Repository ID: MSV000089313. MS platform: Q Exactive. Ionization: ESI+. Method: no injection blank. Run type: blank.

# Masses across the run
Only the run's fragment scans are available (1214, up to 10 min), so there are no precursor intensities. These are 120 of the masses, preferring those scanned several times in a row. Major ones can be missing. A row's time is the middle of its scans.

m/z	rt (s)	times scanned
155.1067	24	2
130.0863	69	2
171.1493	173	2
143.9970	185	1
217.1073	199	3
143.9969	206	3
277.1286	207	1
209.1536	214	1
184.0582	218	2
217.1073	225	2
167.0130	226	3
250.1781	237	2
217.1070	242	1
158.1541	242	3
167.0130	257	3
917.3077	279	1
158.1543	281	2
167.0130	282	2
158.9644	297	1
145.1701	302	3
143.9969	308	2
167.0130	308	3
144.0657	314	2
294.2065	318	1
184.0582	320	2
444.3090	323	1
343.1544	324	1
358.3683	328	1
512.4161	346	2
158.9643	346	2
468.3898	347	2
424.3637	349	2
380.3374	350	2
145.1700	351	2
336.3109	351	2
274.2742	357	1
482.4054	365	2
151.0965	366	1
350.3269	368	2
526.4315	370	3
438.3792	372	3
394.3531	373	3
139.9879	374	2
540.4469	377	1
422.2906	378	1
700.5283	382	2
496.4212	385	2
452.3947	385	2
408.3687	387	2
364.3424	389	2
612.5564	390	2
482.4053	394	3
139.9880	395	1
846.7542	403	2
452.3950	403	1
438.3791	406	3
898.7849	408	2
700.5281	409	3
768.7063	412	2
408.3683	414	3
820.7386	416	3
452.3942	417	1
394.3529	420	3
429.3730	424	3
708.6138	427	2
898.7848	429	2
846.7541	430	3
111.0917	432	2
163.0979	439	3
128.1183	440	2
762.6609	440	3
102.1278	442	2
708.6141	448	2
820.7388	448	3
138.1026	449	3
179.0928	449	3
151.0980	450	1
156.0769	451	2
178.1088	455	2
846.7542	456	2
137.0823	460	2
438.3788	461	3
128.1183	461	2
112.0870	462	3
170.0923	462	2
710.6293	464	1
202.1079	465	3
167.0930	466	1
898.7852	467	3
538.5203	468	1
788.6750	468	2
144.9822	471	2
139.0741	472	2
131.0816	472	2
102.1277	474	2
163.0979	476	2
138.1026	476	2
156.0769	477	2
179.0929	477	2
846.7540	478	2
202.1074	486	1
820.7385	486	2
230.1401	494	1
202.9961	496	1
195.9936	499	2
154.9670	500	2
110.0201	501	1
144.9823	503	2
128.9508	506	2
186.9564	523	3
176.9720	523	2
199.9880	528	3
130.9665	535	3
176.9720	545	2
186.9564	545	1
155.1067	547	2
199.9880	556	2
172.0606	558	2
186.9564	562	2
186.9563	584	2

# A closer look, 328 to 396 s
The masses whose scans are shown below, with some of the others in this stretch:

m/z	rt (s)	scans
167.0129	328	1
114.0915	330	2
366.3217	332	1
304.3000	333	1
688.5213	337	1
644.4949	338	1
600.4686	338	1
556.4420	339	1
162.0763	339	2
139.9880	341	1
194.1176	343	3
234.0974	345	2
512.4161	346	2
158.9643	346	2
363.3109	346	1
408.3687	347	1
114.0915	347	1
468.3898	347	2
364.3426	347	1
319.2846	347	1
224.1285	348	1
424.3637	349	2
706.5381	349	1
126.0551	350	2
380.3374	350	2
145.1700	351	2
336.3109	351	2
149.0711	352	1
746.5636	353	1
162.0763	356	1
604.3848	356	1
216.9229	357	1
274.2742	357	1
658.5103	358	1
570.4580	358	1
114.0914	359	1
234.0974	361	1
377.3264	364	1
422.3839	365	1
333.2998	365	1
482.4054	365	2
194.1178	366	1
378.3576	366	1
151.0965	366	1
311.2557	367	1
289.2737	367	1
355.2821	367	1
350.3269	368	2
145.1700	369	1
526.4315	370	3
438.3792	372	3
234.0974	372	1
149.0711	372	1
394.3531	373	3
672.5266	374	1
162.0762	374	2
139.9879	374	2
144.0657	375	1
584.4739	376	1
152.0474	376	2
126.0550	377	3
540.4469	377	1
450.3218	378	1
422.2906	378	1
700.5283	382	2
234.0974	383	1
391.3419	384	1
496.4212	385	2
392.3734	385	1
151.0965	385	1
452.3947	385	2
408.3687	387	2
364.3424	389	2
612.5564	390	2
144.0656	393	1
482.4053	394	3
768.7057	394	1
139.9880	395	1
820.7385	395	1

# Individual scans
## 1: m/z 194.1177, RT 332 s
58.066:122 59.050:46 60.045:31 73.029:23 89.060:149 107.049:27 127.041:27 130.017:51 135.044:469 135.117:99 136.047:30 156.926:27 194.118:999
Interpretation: Composition C11H16NO2+; not identified further. (p = 0.99).
Chance of each structure:
  22% (3-carboxyphenyl)methyl-trimethylazanium, C[N+](C)(C)Cc1cccc(C(=O)O)c1 as [M]+
  17% (4-carboxyphenyl)methyl-trimethylazanium, C[N+](C)(C)Cc1ccc(C(=O)O)cc1 as [M]+
  11% 1,3-Benzodioxolylbutanamine, CCC(N)Cc1ccc2c(c1)OCO2 as [M+H]+
  3% C[N+](C)(C)CC(=O)c1ccc(O)cc1 as [M]+ (in silico)
  47% not listed
Peak assignments:
  58.066 C3H8N+
  59.050 C3H7O+
  60.045 C2H6NO+
  73.029 C3H5O2+
  107.049 C7H7O+ (loss of C4H9NO)
  135.044 C8H7O2+ (loss of C3H9N)
  135.117 C10H15+ (loss of CHNO2)
  194.118 precursor

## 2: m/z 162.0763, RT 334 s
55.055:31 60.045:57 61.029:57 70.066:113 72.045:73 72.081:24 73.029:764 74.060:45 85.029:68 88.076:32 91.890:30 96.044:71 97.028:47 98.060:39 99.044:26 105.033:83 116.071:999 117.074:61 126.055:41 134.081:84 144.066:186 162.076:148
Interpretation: Composition C6H12NO4+; not identified further. (p = 1.00).
Peak assignments:
  60.045 C2H6NO+
  61.029 C2H5O2+
  70.066 C4H8N+ (loss of C2H4O4)
  72.045 C3H6NO+ (loss of C3H6O3)
  73.029 C3H5O2+ (loss of C3H7NO2)
  74.060 C3H8NO+ (loss of C3H4O3)
  85.029 C4H5O2+ (loss of C2H7NO2)
  96.044 C5H6NO+
  97.028 C5H5O2+
  116.071 C5H10NO2+ (loss of CH2O2)
  126.055 C6H8NO2+ (loss of 2 H2O)
  134.081 C5H12NO3+ (loss of CO)
  144.066 C6H10NO3+ (loss of H2O)
  162.076 precursor

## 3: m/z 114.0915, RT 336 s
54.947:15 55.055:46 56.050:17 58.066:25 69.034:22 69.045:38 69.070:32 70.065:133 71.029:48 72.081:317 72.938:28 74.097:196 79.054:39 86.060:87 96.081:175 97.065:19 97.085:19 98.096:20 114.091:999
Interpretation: Composition C6H12NO+; not identified further. (p = 1.00).
Peak assignments:
  55.055 C4H7+ (loss of C2H5NO)
  56.050 C3H6N+ (loss of C3H6O)
  58.066 C3H8N+ (loss of C3H4O)
  69.034 C4H5O+ (loss of C2H7N)
  69.070 C5H9+ (loss of CH3NO)
  70.065 C4H8N+ (loss of C2H4O)
  72.081 C4H10N+ (loss of C2H2O)
  79.054 C6H7+ (loss of H2O + NH3)
  86.060 C4H8NO+ (loss of C2H4)
  96.081 C6H10N+ (loss of H2O)
  97.065 C6H9O+ (loss of NH3)
  114.091 precursor

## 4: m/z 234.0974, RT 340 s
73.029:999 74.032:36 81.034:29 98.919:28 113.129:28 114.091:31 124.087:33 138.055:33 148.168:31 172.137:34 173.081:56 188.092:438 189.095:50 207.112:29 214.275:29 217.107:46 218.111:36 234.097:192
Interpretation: Composition C9H16NO6+; not identified further. (p = 0.99). Likely class: Carboxylic acids and derivatives.
Chance of each structure for C9H15NO6 [M+H]+:
  42% 2-[bis(2-formyloxyethyl)amino]ethyl formate, O=COCCN(CCOC=O)CCOC=O
  5% 3-[bis(2-formyloxyethyl)amino]propanoic acid, O=COCCN(CCOC=O)CCC(=O)O
  4% 3-[bis(2-carboxyethyl)amino]propanoic acid, O=C(O)CCN(CCC(=O)O)CCC(=O)O
  49% not listed
Peak assignments:
  73.029 C3H5O2+
  173.081 C8H13O4+ (loss of CH3NO2)
  188.092 C8H14NO4+ (loss of CH2O2)
  234.097 precursor

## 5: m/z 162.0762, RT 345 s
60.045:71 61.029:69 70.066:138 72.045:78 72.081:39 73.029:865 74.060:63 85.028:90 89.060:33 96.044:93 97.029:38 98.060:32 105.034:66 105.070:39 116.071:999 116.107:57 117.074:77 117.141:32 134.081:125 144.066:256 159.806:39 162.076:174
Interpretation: Composition C6H12NO4+; not identified further. (p = 1.00).
Peak assignments:
  60.045 C2H6NO+
  61.029 C2H5O2+
  70.066 C4H8N+ (loss of C2H4O4)
  72.045 C3H6NO+ (loss of C3H6O3)
  73.029 C3H5O2+ (loss of C3H7NO2)
  74.060 C3H8NO+ (loss of C3H4O3)
  85.028 C4H5O2+ (loss of C2H7NO2)
  96.044 C5H6NO+
  116.071 C5H10NO2+ (loss of CH2O2)
  134.081 C5H12NO3+ (loss of CO)
  144.066 C6H10NO3+ (loss of H2O)
  162.076 precursor

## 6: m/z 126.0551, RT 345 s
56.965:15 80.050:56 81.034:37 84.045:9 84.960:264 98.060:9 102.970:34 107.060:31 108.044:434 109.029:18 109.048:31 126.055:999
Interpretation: C6H8NO2+; most likely C6H7NO2 as [M+H]+. No structure assigned. (p = 0.96). Likely class: Phenols.
Chance of each structure for C6H7NO2 [M+H]+:
  11% 4-aminobenzene-1,3-diol, Nc1ccc(O)cc1O
  11% 4-Aminocatechol, Nc1ccc(O)c(O)c1
  7% 3-aminobenzene-1,2-diol, Nc1cccc(O)c1O
  5% 2-aminobenzene-1,3-diol, Nc1c(O)cccc1O
  4% aminohydroquinone, Nc1cc(O)ccc1O
  62% not listed
Peak assignments:
  80.050 C5H6N+ (loss of CH2O2)
  81.034 C5H5O+ (loss of CH3NO)
  108.044 C6H6NO+ (loss of H2O)
  109.029 C6H5O2+ (loss of NH3)
  126.055 precursor

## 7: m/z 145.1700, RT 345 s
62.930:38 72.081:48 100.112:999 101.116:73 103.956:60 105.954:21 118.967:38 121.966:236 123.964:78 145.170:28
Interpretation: C8H21N2+; most likely C8H20N2 as [M+H]+. No structure assigned. (p = 0.91). Likely class: Organonitrogen compounds.
Chance of each structure for C8H20N2 [M+H]+:
  32% N,N'-diethylbutane-1,4-diamine, CCNCCCCNCC
  68% not listed
Peak assignments:
  72.081 C4H10N+ (loss of C4H11N)
  100.112 C6H14N+ (loss of C2H7N)
  145.170 precursor

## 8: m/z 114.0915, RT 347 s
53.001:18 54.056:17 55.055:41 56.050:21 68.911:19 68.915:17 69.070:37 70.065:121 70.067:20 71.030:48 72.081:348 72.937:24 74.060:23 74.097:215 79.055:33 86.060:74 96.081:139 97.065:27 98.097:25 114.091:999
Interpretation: Composition C6H12NO+; not identified further. (p = 1.00).
Peak assignments:
  53.001 C3HO+
  55.055 C4H7+ (loss of C2H5NO)
  56.050 C3H6N+ (loss of C3H6O)
  69.070 C5H9+ (loss of CH3NO)
  70.065 C4H8N+ (loss of C2H4O)
  72.081 C4H10N+ (loss of C2H2O)
  74.060 C3H8NO+ (loss of C3H4)
  79.055 C6H7+ (loss of H2O + NH3)
  86.060 C4H8NO+ (loss of C2H4)
  96.081 C6H10N+ (loss of H2O)
  97.065 C6H9O+ (loss of NH3)
  114.091 precursor

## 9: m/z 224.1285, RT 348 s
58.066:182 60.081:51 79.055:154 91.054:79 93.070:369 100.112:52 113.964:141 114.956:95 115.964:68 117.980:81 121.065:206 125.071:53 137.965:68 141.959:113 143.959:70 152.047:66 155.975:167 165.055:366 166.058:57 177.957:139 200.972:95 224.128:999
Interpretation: Composition C12H18NO3+; not identified further. (p = 1.00).
Peak assignments:
  58.066 C3H8N+
  60.081 C3H10N+
  79.055 C6H7+
  91.054 C7H7+
  93.070 C7H9+
  100.112 C6H14N+
  121.065 C8H9O+
  152.047 C8H8O3+•
  165.055 C9H9O3+ (loss of C3H9N)
  224.128 precursor

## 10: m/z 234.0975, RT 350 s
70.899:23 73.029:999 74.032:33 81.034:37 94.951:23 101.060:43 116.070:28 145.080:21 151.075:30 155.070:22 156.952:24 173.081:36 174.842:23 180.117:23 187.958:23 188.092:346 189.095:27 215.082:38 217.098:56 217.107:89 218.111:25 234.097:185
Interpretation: Composition C9H16NO6+; not identified further. (p = 0.99). Likely class: Carboxylic acids and derivatives.
Chance of each structure for C9H15NO6 [M+H]+:
  42% 2-[bis(2-formyloxyethyl)amino]ethyl formate, O=COCCN(CCOC=O)CCOC=O
  5% 3-[bis(2-formyloxyethyl)amino]propanoic acid, O=COCCN(CCOC=O)CCC(=O)O
  4% 3-[bis(2-carboxyethyl)amino]propanoic acid, O=C(O)CCN(CCC(=O)O)CCC(=O)O
  49% not listed
Peak assignments:
  73.029 C3H5O2+
  101.060 C5H9O2+
  188.092 C8H14NO4+ (loss of CH2O2)
  234.097 precursor

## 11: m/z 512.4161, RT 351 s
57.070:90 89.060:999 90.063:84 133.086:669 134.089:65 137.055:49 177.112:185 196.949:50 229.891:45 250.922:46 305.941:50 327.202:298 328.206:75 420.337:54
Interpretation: C26H58NO8+; most likely C26H54O8 as [M+NH4]+. No structure assigned. (p = 0.94). Likely class: Organooxygen compounds.
Peak assignments:
  57.070 C4H9+
  89.060 C4H9O2+
  133.086 C6H13O3+
  177.112 C8H17O4+
  327.202 C14H31O8+

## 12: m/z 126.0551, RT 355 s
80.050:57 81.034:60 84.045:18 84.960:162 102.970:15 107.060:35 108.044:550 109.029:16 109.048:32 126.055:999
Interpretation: Composition C6H8NO2+; not identified further. (p = 1.00). Likely class: Phenols.
Peak assignments:
  80.050 C5H6N+ (loss of CH2O2)
  81.034 C5H5O+ (loss of CH3NO)
  108.044 C6H6NO+ (loss of H2O)
  126.055 precursor

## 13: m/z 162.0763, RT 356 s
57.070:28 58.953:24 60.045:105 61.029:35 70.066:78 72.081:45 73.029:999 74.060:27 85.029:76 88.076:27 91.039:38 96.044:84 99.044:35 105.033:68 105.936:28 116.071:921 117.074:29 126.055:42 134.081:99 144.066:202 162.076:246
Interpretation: Composition C6H12NO4+; not identified further. (p = 1.00).
Peak assignments:
  60.045 C2H6NO+
  70.066 C4H8N+ (loss of C2H4O4)
  72.081 C4H10N+ (loss of C2H2O4)
  73.029 C3H5O2+ (loss of C3H7NO2)
  85.029 C4H5O2+ (loss of C2H7NO2)
  96.044 C5H6NO+
  116.071 C5H10NO2+ (loss of CH2O2)
  126.055 C6H8NO2+ (loss of 2 H2O)
  134.081 C5H12NO3+ (loss of CO)
  144.066 C6H10NO3+ (loss of H2O)
  162.076 precursor

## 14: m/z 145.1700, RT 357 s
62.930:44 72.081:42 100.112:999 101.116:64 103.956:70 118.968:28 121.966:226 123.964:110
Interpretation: C8H21N2+; most likely C8H20N2 as [M+H]+. No structure assigned. (p = 0.91). Likely class: Organonitrogen compounds.
Chance of each structure for C8H20N2 [M+H]+:
  32% N,N'-diethylbutane-1,4-diamine, CCNCCCCNCC
  68% not listed
Peak assignments:
  72.081 C4H10N+ (loss of C4H11N)
  100.112 C6H14N+ (loss of C2H7N)

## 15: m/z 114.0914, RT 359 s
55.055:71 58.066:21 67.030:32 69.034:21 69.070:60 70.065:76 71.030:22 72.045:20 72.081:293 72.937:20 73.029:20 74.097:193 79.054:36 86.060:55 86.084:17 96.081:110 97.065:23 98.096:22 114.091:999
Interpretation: Composition C6H12NO+; not identified further. (p = 1.00).
Peak assignments:
  55.055 C4H7+ (loss of C2H5NO)
  58.066 C3H8N+ (loss of C3H4O)
  69.034 C4H5O+ (loss of C2H7N)
  69.070 C5H9+ (loss of CH3NO)
  70.065 C4H8N+ (loss of C2H4O)
  72.045 C3H6NO+ (loss of C3H6)
  72.081 C4H10N+ (loss of C2H2O)
  79.054 C6H7+ (loss of H2O + NH3)
  86.060 C4H8NO+ (loss of C2H4)
  96.081 C6H10N+ (loss of H2O)
  97.065 C6H9O+ (loss of NH3)
  114.091 precursor

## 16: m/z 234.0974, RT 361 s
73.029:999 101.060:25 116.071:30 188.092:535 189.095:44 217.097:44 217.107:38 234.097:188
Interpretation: Composition C9H16NO6+; not identified further. (p = 0.99). Likely class: Carboxylic acids and derivatives.
Chance of each structure for C9H15NO6 [M+H]+:
  42% 2-[bis(2-formyloxyethyl)amino]ethyl formate, O=COCCN(CCOC=O)CCOC=O
  5% 3-[bis(2-formyloxyethyl)amino]propanoic acid, O=COCCN(CCOC=O)CCC(=O)O
  4% 3-[bis(2-carboxyethyl)amino]propanoic acid, O=C(O)CCN(CCC(=O)O)CCC(=O)O
  49% not listed
Peak assignments:
  73.029 C3H5O2+
  188.092 C8H14NO4+ (loss of CH2O2)
  234.097 precursor

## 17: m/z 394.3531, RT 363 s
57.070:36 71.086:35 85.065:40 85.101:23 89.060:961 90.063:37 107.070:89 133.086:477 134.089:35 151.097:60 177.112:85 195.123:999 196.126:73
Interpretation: C21H48NO5+; most likely C21H44O5 as [M+NH4]+. No structure assigned. (p = 0.98). Likely class: Organooxygen compounds.
Chance of each structure for C21H44O5 [M+NH4]+:
  13% 2-[2-[2-(2-tridecoxyethoxy)ethoxy]ethoxy]ethanol, CCCCCCCCCCCCCOCCOCCOCCOCCO
  6% 2-[2-[2-(2-tridecan-7-yloxyethoxy)ethoxy]ethoxy]ethanol, CCCCCCC(CCCCCC)OCCOCCOCCOCCO
  4% CCCCCCCCCCCC(C)OCCOCCOCCOCCO (in silico)
  77% not listed
Peak assignments:
  85.065 C5H9O+
  107.070 C4H11O3+
  151.097 C6H15O4+
  195.123 C8H19O5+

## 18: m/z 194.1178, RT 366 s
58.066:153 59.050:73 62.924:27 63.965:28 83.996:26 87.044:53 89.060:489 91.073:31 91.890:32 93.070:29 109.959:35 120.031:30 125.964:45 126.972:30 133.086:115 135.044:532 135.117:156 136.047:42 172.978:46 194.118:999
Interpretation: Composition C11H16NO2+; not identified further. (p = 1.00).
Chance of each structure for C11H16NO2 [M]+:
  15% (4-carboxyphenyl)methyl-trimethylazanium, C[N+](C)(C)Cc1ccc(C(=O)O)cc1
  85% not listed
Peak assignments:
  58.066 C3H8N+
  59.050 C3H7O+
  87.044 C4H7O2+
  93.070 C7H9+
  135.044 C8H7O2+ (loss of C3H9N)
  135.117 C10H15+ (loss of CHNO2)
  194.118 precursor

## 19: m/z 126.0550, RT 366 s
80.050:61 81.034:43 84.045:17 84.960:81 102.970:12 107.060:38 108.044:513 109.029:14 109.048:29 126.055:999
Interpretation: C6H8NO2+; most likely C6H7NO2 as [M+H]+. No structure assigned. (p = 0.96). Likely class: Phenols.
Chance of each structure for C6H7NO2 [M+H]+:
  11% 4-aminobenzene-1,3-diol, Nc1ccc(O)cc1O
  11% 4-Aminocatechol, Nc1ccc(O)c(O)c1
  7% 3-aminobenzene-1,2-diol, Nc1cccc(O)c1O
  5% 2-aminobenzene-1,3-diol, Nc1c(O)cccc1O
  4% aminohydroquinone, Nc1cc(O)ccc1O
  62% not listed
Peak assignments:
  80.050 C5H6N+ (loss of CH2O2)
  81.034 C5H5O+ (loss of CH3NO)
  108.044 C6H6NO+ (loss of H2O)
  126.055 precursor

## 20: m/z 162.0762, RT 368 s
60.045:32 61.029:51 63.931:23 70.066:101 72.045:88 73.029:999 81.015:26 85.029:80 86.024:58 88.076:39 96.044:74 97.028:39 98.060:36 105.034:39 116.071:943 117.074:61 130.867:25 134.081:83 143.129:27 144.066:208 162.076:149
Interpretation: Composition C6H12NO4+; not identified further. (p = 1.00).
Peak assignments:
  61.029 C2H5O2+
  70.066 C4H8N+ (loss of C2H4O4)
  72.045 C3H6NO+ (loss of C3H6O3)
  73.029 C3H5O2+ (loss of C3H7NO2)
  85.029 C4H5O2+ (loss of C2H7NO2)
  86.024 C3H4NO2+ (loss of C3H8O2)
  96.044 C5H6NO+
  116.071 C5H10NO2+ (loss of CH2O2)
  134.081 C5H12NO3+ (loss of CO)
  144.066 C6H10NO3+ (loss of H2O)
  162.076 precursor

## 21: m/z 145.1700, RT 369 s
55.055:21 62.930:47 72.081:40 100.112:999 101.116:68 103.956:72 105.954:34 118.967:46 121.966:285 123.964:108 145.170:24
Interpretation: C8H21N2+; most likely C8H20N2 as [M+H]+. No structure assigned. (p = 0.92). Likely class: Organonitrogen compounds.
Chance of each structure for C8H20N2 [M+H]+:
  32% N,N'-diethylbutane-1,4-diamine, CCNCCCCNCC
  68% not listed
Peak assignments:
  100.112 C6H14N+ (loss of C2H7N)
  145.170 precursor

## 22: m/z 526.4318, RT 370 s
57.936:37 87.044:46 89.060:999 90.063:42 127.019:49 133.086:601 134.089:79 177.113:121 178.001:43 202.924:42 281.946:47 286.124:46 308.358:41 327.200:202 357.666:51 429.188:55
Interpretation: C27H60NO8+; most likely C27H56O8 as [M+NH4]+. No structure assigned. (p = 0.96). Likely class: Organooxygen compounds.
Chance of each structure for C27H56O8 [M+NH4]+:
  19% CCCCCCCCCCCCCOCCOCCOCCOCCOCCOCCOCCO
  10% CCCCCCCCCCCC(C)OCCOCCOCCOCCOCCOCCOCCO (in silico)
  71% not listed
Peak assignments:
  87.044 C4H7O2+

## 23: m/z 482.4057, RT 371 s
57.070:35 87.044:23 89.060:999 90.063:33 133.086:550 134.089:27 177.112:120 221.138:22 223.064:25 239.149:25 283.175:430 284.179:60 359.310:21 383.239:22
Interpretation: C25H56NO7+; most likely C25H52O7 as [M+NH4]+. No structure assigned. (p = 0.91). Likely class: Organooxygen compounds.
Chance of each structure for C25H52O7 [M+NH4]+:
  28% CCCCCCCCCCCCCOCCOCCOCCOCCOCCOCCO
  6% CCCCCCCCCCCC(C)OCCOCCOCCOCCOCCOCCO (in silico)
  66% not listed
Peak assignments:
  283.175 C12H27O7+

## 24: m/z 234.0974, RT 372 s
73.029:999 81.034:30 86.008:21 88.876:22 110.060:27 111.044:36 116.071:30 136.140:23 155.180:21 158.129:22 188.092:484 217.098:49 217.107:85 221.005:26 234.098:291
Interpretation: Composition C9H16NO6+; not identified further. (p = 0.99). Likely class: Carboxylic acids and derivatives.
Chance of each structure for C9H15NO6 [M+H]+:
  42% 2-[bis(2-formyloxyethyl)amino]ethyl formate, O=COCCN(CCOC=O)CCOC=O
  5% 3-[bis(2-formyloxyethyl)amino]propanoic acid, O=COCCN(CCOC=O)CCC(=O)O
  4% 3-[bis(2-carboxyethyl)amino]propanoic acid, O=C(O)CCN(CCC(=O)O)CCC(=O)O
  49% not listed
Peak assignments:
  73.029 C3H5O2+
  188.092 C8H14NO4+ (loss of CH2O2)
  234.098 precursor

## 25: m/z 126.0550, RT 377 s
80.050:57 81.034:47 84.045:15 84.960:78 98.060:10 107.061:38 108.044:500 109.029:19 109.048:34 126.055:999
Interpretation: C6H8NO2+; most likely C6H7NO2 as [M+H]+. No structure assigned. (p = 0.96). Likely class: Phenols.
Chance of each structure for C6H7NO2 [M+H]+:
  11% 4-aminobenzene-1,3-diol, Nc1ccc(O)cc1O
  11% 4-Aminocatechol, Nc1ccc(O)c(O)c1
  7% 3-aminobenzene-1,2-diol, Nc1cccc(O)c1O
  5% 2-aminobenzene-1,3-diol, Nc1c(O)cccc1O
  4% aminohydroquinone, Nc1cc(O)ccc1O
  62% not listed
Peak assignments:
  80.050 C5H6N+ (loss of CH2O2)
  81.034 C5H5O+ (loss of CH3NO)
  108.044 C6H6NO+ (loss of H2O)
  126.055 precursor

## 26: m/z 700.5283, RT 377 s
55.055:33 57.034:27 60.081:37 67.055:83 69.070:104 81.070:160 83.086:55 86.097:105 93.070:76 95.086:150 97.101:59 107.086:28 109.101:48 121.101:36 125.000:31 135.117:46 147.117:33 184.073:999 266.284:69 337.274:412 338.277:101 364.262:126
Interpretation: Composition C39H75NO7P+; not identified further. (p = 1.00). Likely class: Glycerophospholipids.
Peak assignments:
  67.055 C5H7+
  69.070 C5H9+
  81.070 C6H9+
  83.086 C6H11+
  86.097 C5H12N+
  93.070 C7H9+
  95.086 C7H11+
  97.101 C7H13+
  109.101 C8H13+
  135.117 C10H15+
  184.073 C5H15NO4P+
  266.284 C18H36N+
  337.274 C21H37O3+
  364.262 C18H39NO4P+

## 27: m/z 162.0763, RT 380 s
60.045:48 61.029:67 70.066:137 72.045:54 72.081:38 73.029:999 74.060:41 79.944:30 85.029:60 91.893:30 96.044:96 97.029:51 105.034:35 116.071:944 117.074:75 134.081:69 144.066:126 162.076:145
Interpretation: Composition C6H12NO4+; not identified further. (p = 1.00).
Peak assignments:
  60.045 C2H6NO+
  61.029 C2H5O2+
  70.066 C4H8N+ (loss of C2H4O4)
  72.045 C3H6NO+ (loss of C3H6O3)
  73.029 C3H5O2+ (loss of C3H7NO2)
  74.060 C3H8NO+ (loss of C3H4O3)
  85.029 C4H5O2+ (loss of C2H7NO2)
  96.044 C5H6NO+
  97.029 C5H5O2+
  116.071 C5H10NO2+ (loss of CH2O2)
  134.081 C5H12NO3+ (loss of CO)
  144.066 C6H10NO3+ (loss of H2O)
  162.076 precursor

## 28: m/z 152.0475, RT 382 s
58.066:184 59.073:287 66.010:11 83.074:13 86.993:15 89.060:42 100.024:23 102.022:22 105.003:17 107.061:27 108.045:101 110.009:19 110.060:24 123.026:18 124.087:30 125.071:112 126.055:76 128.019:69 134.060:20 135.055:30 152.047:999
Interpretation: Composition C6H11KNO+; not identified further. Another ion of the same compound would help confirm this. (p = 0.92).
Peak assignments:
  58.066 C3H8N+ (loss of C3H3KO)
  152.047 precursor

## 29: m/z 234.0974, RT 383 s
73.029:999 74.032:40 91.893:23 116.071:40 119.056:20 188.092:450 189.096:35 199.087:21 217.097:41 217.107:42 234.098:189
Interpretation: Composition C9H16NO6+; not identified further. (p = 0.99). Likely class: Carboxylic acids and derivatives.
Chance of each structure for C9H15NO6 [M+H]+:
  42% 2-[bis(2-formyloxyethyl)amino]ethyl formate, O=COCCN(CCOC=O)CCOC=O
  5% 3-[bis(2-formyloxyethyl)amino]propanoic acid, O=COCCN(CCOC=O)CCC(=O)O
  4% 3-[bis(2-carboxyethyl)amino]propanoic acid, O=C(O)CCN(CCC(=O)O)CCC(=O)O
  49% not listed
Peak assignments:
  73.029 C3H5O2+
  116.071 C5H10NO2+
  188.092 C8H14NO4+ (loss of CH2O2)
  234.098 precursor

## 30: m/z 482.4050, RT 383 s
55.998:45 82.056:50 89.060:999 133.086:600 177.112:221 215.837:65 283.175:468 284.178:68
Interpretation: C25H56NO7+; most likely C25H52O7 as [M+NH4]+. No structure assigned. (p = 0.93). Likely class: Organooxygen compounds.
Chance of each structure for C25H52O7 [M+NH4]+:
  28% CCCCCCCCCCCCCOCCOCCOCCOCCOCCOCCO
  6% CCCCCCCCCCCC(C)OCCOCCOCCOCCOCCOCCO (in silico)
  66% not listed
Peak assignments:
  283.175 C12H27O7+

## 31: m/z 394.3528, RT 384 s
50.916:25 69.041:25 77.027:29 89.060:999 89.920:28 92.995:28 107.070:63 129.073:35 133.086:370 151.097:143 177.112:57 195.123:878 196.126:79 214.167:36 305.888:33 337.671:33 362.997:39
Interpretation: C21H48NO5+; most likely C21H44O5 as [M+NH4]+. No structure assigned. (p = 0.98). Likely class: Organooxygen compounds.
Chance of each structure for C21H44O5 [M+NH4]+:
  13% 2-[2-[2-(2-tridecoxyethoxy)ethoxy]ethoxy]ethanol, CCCCCCCCCCCCCOCCOCCOCCOCCO
  6% 2-[2-[2-(2-tridecan-7-yloxyethoxy)ethoxy]ethoxy]ethanol, CCCCCCC(CCCCCC)OCCOCCOCCOCCO
  4% CCCCCCCCCCCC(C)OCCOCCOCCOCCO (in silico)
  77% not listed
Peak assignments:
  107.070 C4H11O3+
  151.097 C6H15O4+
  195.123 C8H19O5+

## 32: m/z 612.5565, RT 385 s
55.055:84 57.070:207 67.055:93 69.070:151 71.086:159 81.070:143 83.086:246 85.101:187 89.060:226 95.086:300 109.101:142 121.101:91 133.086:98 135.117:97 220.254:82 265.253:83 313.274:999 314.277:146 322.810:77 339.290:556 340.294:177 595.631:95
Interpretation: C37H74NO5+; most likely C37H70O5 as [M+NH4]+. No structure assigned. (p = 0.99). Likely class: Glycerolipids.
Peak assignments:
  55.055 C4H7+
  57.070 C4H9+
  67.055 C5H7+
  69.070 C5H9+
  71.086 C5H11+
  81.070 C6H9+
  83.086 C6H11+
  85.101 C6H13+
  95.086 C7H11+
  109.101 C8H13+
  121.101 C9H13+
  135.117 C10H15+
  265.253 C18H33O+
  313.274 C19H37O3+
  339.290 C21H39O3+

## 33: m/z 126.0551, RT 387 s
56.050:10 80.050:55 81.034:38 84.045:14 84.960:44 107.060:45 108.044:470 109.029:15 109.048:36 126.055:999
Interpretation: C6H8NO2+; most likely C6H7NO2 as [M+H]+. No structure assigned. (p = 0.94). Likely class: Phenols.
Chance of each structure for C6H7NO2 [M+H]+:
  11% 4-aminobenzene-1,3-diol, Nc1ccc(O)cc1O
  11% 4-Aminocatechol, Nc1ccc(O)c(O)c1
  7% 3-aminobenzene-1,2-diol, Nc1cccc(O)c1O
  5% 2-aminobenzene-1,3-diol, Nc1c(O)cccc1O
  4% aminohydroquinone, Nc1cc(O)ccc1O
  62% not listed
Peak assignments:
  80.050 C5H6N+ (loss of CH2O2)
  81.034 C5H5O+ (loss of CH3NO)
  108.044 C6H6NO+ (loss of H2O)
  126.055 precursor

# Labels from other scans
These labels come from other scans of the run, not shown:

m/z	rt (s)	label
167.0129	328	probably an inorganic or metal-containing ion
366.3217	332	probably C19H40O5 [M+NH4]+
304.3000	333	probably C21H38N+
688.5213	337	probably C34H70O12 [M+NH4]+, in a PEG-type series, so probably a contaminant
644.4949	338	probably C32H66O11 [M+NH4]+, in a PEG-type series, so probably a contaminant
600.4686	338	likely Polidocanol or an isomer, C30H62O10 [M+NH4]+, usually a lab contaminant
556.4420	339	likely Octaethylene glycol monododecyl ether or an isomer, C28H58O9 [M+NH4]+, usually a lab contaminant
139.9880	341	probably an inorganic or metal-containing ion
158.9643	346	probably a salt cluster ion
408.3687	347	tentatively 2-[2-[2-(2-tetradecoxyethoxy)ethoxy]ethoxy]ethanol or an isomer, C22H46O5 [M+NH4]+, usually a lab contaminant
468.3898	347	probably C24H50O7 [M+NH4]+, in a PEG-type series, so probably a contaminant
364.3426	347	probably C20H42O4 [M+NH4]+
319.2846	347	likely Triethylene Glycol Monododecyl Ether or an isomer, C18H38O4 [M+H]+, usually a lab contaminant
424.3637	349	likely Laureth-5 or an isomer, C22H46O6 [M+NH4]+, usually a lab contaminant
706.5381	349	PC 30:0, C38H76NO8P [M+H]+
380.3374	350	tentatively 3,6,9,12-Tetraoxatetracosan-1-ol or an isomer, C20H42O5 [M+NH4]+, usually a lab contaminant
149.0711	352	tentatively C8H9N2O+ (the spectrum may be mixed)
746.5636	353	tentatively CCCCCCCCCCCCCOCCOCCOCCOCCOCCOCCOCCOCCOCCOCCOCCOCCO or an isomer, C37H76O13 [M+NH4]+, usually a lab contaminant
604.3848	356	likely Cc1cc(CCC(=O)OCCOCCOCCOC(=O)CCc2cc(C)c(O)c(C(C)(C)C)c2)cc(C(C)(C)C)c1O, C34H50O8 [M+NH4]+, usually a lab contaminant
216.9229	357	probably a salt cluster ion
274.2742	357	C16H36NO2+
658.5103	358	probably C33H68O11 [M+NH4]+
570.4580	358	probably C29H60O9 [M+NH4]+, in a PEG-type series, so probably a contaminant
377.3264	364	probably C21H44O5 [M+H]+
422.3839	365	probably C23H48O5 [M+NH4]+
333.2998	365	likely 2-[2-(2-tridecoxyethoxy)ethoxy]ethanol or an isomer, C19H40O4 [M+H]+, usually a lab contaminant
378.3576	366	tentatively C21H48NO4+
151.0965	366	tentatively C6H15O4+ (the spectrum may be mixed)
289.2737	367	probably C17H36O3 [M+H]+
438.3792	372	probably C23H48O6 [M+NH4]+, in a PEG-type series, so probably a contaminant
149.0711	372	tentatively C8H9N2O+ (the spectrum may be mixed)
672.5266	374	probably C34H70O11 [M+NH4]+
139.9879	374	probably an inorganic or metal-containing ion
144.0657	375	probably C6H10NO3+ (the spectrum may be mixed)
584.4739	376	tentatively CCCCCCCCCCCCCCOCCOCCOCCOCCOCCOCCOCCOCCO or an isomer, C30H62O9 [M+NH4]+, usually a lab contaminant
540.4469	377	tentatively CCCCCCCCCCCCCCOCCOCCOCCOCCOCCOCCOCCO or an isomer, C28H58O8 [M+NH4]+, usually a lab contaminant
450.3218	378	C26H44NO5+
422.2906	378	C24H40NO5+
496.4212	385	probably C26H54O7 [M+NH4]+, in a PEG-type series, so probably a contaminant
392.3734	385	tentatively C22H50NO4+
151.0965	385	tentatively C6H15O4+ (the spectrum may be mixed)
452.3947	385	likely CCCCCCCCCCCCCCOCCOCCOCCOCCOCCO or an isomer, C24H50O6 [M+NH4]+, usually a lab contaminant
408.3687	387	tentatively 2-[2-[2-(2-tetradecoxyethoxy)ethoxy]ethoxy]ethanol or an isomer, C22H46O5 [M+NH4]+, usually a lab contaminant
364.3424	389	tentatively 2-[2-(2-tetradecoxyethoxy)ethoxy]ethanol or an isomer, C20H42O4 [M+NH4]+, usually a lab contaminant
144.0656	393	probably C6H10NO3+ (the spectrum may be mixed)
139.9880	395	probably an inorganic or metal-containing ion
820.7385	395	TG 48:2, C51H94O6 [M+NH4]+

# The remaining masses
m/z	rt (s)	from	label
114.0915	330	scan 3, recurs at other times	C6H12NO+ (perhaps background, or a peak's tail)
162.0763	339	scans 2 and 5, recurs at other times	C6H12NO4+ (perhaps background, or a peak's tail)
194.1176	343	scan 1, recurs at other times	C11H16NO2+ (perhaps background, or a peak's tail)
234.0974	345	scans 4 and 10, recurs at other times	C9H16NO6+ (perhaps background, or a peak's tail)
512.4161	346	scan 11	probably C26H54O8 [M+NH4]+, in a PEG-type series, so probably a contaminant
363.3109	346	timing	probably [M+H]+ of the molecule that gives 380.3374 (tentatively 3,6,9,12-Tetraoxatetracosan-1-ol or an isomer), usually a lab contaminant
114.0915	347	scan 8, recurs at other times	C6H12NO+ (perhaps background, or a peak's tail)
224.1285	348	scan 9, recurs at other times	C12H18NO3+ (perhaps background, or a peak's tail)
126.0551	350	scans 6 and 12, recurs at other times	probably C6H7NO2 [M+H]+ (perhaps background, or a peak's tail)
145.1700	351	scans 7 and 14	probably C8H20N2 [M+H]+
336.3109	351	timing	probably [M+NH4]+ of the molecule that gives 319.2846 (likely Triethylene Glycol Monododecyl Ether or an isomer), usually a lab contaminant
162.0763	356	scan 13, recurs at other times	C6H12NO4+ (perhaps background, or a peak's tail)
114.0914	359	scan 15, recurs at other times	C6H12NO+ (perhaps background, or a peak's tail)
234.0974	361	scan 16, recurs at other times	C9H16NO6+ (perhaps background, or a peak's tail)
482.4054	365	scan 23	probably C25H52O7 [M+NH4]+, in a PEG-type series, so probably a contaminant
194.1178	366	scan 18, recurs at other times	C11H16NO2+ (perhaps background, or a peak's tail)
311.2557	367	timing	probably [M+Na]+ of the molecule that gives 289.2737 (C17H36O3)
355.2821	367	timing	probably [M+Na]+ of the molecule that gives 333.2998 (likely 2-[2-(2-tridecoxyethoxy)ethoxy]ethanol or an isomer), usually a lab contaminant
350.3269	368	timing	probably [M+NH4]+ of the molecule that gives 333.2998 (likely 2-[2-(2-tridecoxyethoxy)ethoxy]ethanol or an isomer), usually a lab contaminant
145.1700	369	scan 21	probably C8H20N2 [M+H]+
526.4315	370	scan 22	probably C27H56O8 [M+NH4]+, in a PEG-type series, so probably a contaminant
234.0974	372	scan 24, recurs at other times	C9H16NO6+ (perhaps background, or a peak's tail)
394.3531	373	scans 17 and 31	probably C21H44O5 [M+NH4]+, in a PEG-type series, so probably a contaminant
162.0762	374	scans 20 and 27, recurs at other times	C6H12NO4+ (perhaps background, or a peak's tail)
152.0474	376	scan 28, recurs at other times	probably C6H11KNO+ (perhaps background, or a peak's tail)
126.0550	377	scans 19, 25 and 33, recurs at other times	probably C6H7NO2 [M+H]+ (perhaps background, or a peak's tail)
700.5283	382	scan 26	C39H75NO7P+
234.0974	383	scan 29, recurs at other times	C9H16NO6+ (perhaps background, or a peak's tail)
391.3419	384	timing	probably [M+H]+ of the molecule that gives 408.3687 (C22H46O5), usually a lab contaminant
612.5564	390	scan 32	probably C37H70O5 [M+NH4]+
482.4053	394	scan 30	probably C25H52O7 [M+NH4]+
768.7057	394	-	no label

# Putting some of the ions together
- At 347 s, 2 masses probably come from one molecule, likely Triethylene Glycol Monododecyl Ether or an isomer (C18H38O4), usually a lab contaminant: 319.2846 [M+H]+ and 336.3109 [M+NH4]+.
- At 350 s, 2 masses probably come from one molecule, tentatively 3,6,9,12-Tetraoxatetracosan-1-ol or an isomer (C20H42O5), usually a lab contaminant: 380.3374 [M+NH4]+ and 363.3109 [M+H]+.
- At 365 s, 3 masses probably come from one molecule, likely 2-[2-(2-tridecoxyethoxy)ethoxy]ethanol or an isomer (C19H40O4), usually a lab contaminant: 333.2998 [M+H]+, 355.2821 [M+Na]+ and 350.3269 [M+NH4]+.
- At 367 s, 2 masses probably come from one molecule, C17H36O3: 289.2737 [M+H]+ and 311.2557 [M+Na]+.
- At 387 s, 2 masses probably come from one molecule, tentatively 2-[2-[2-(2-tetradecoxyethoxy)ethoxy]ethoxy]ethanol or an isomer (C22H46O5), usually a lab contaminant: 408.3687 [M+NH4]+ and 391.3419 [M+H]+.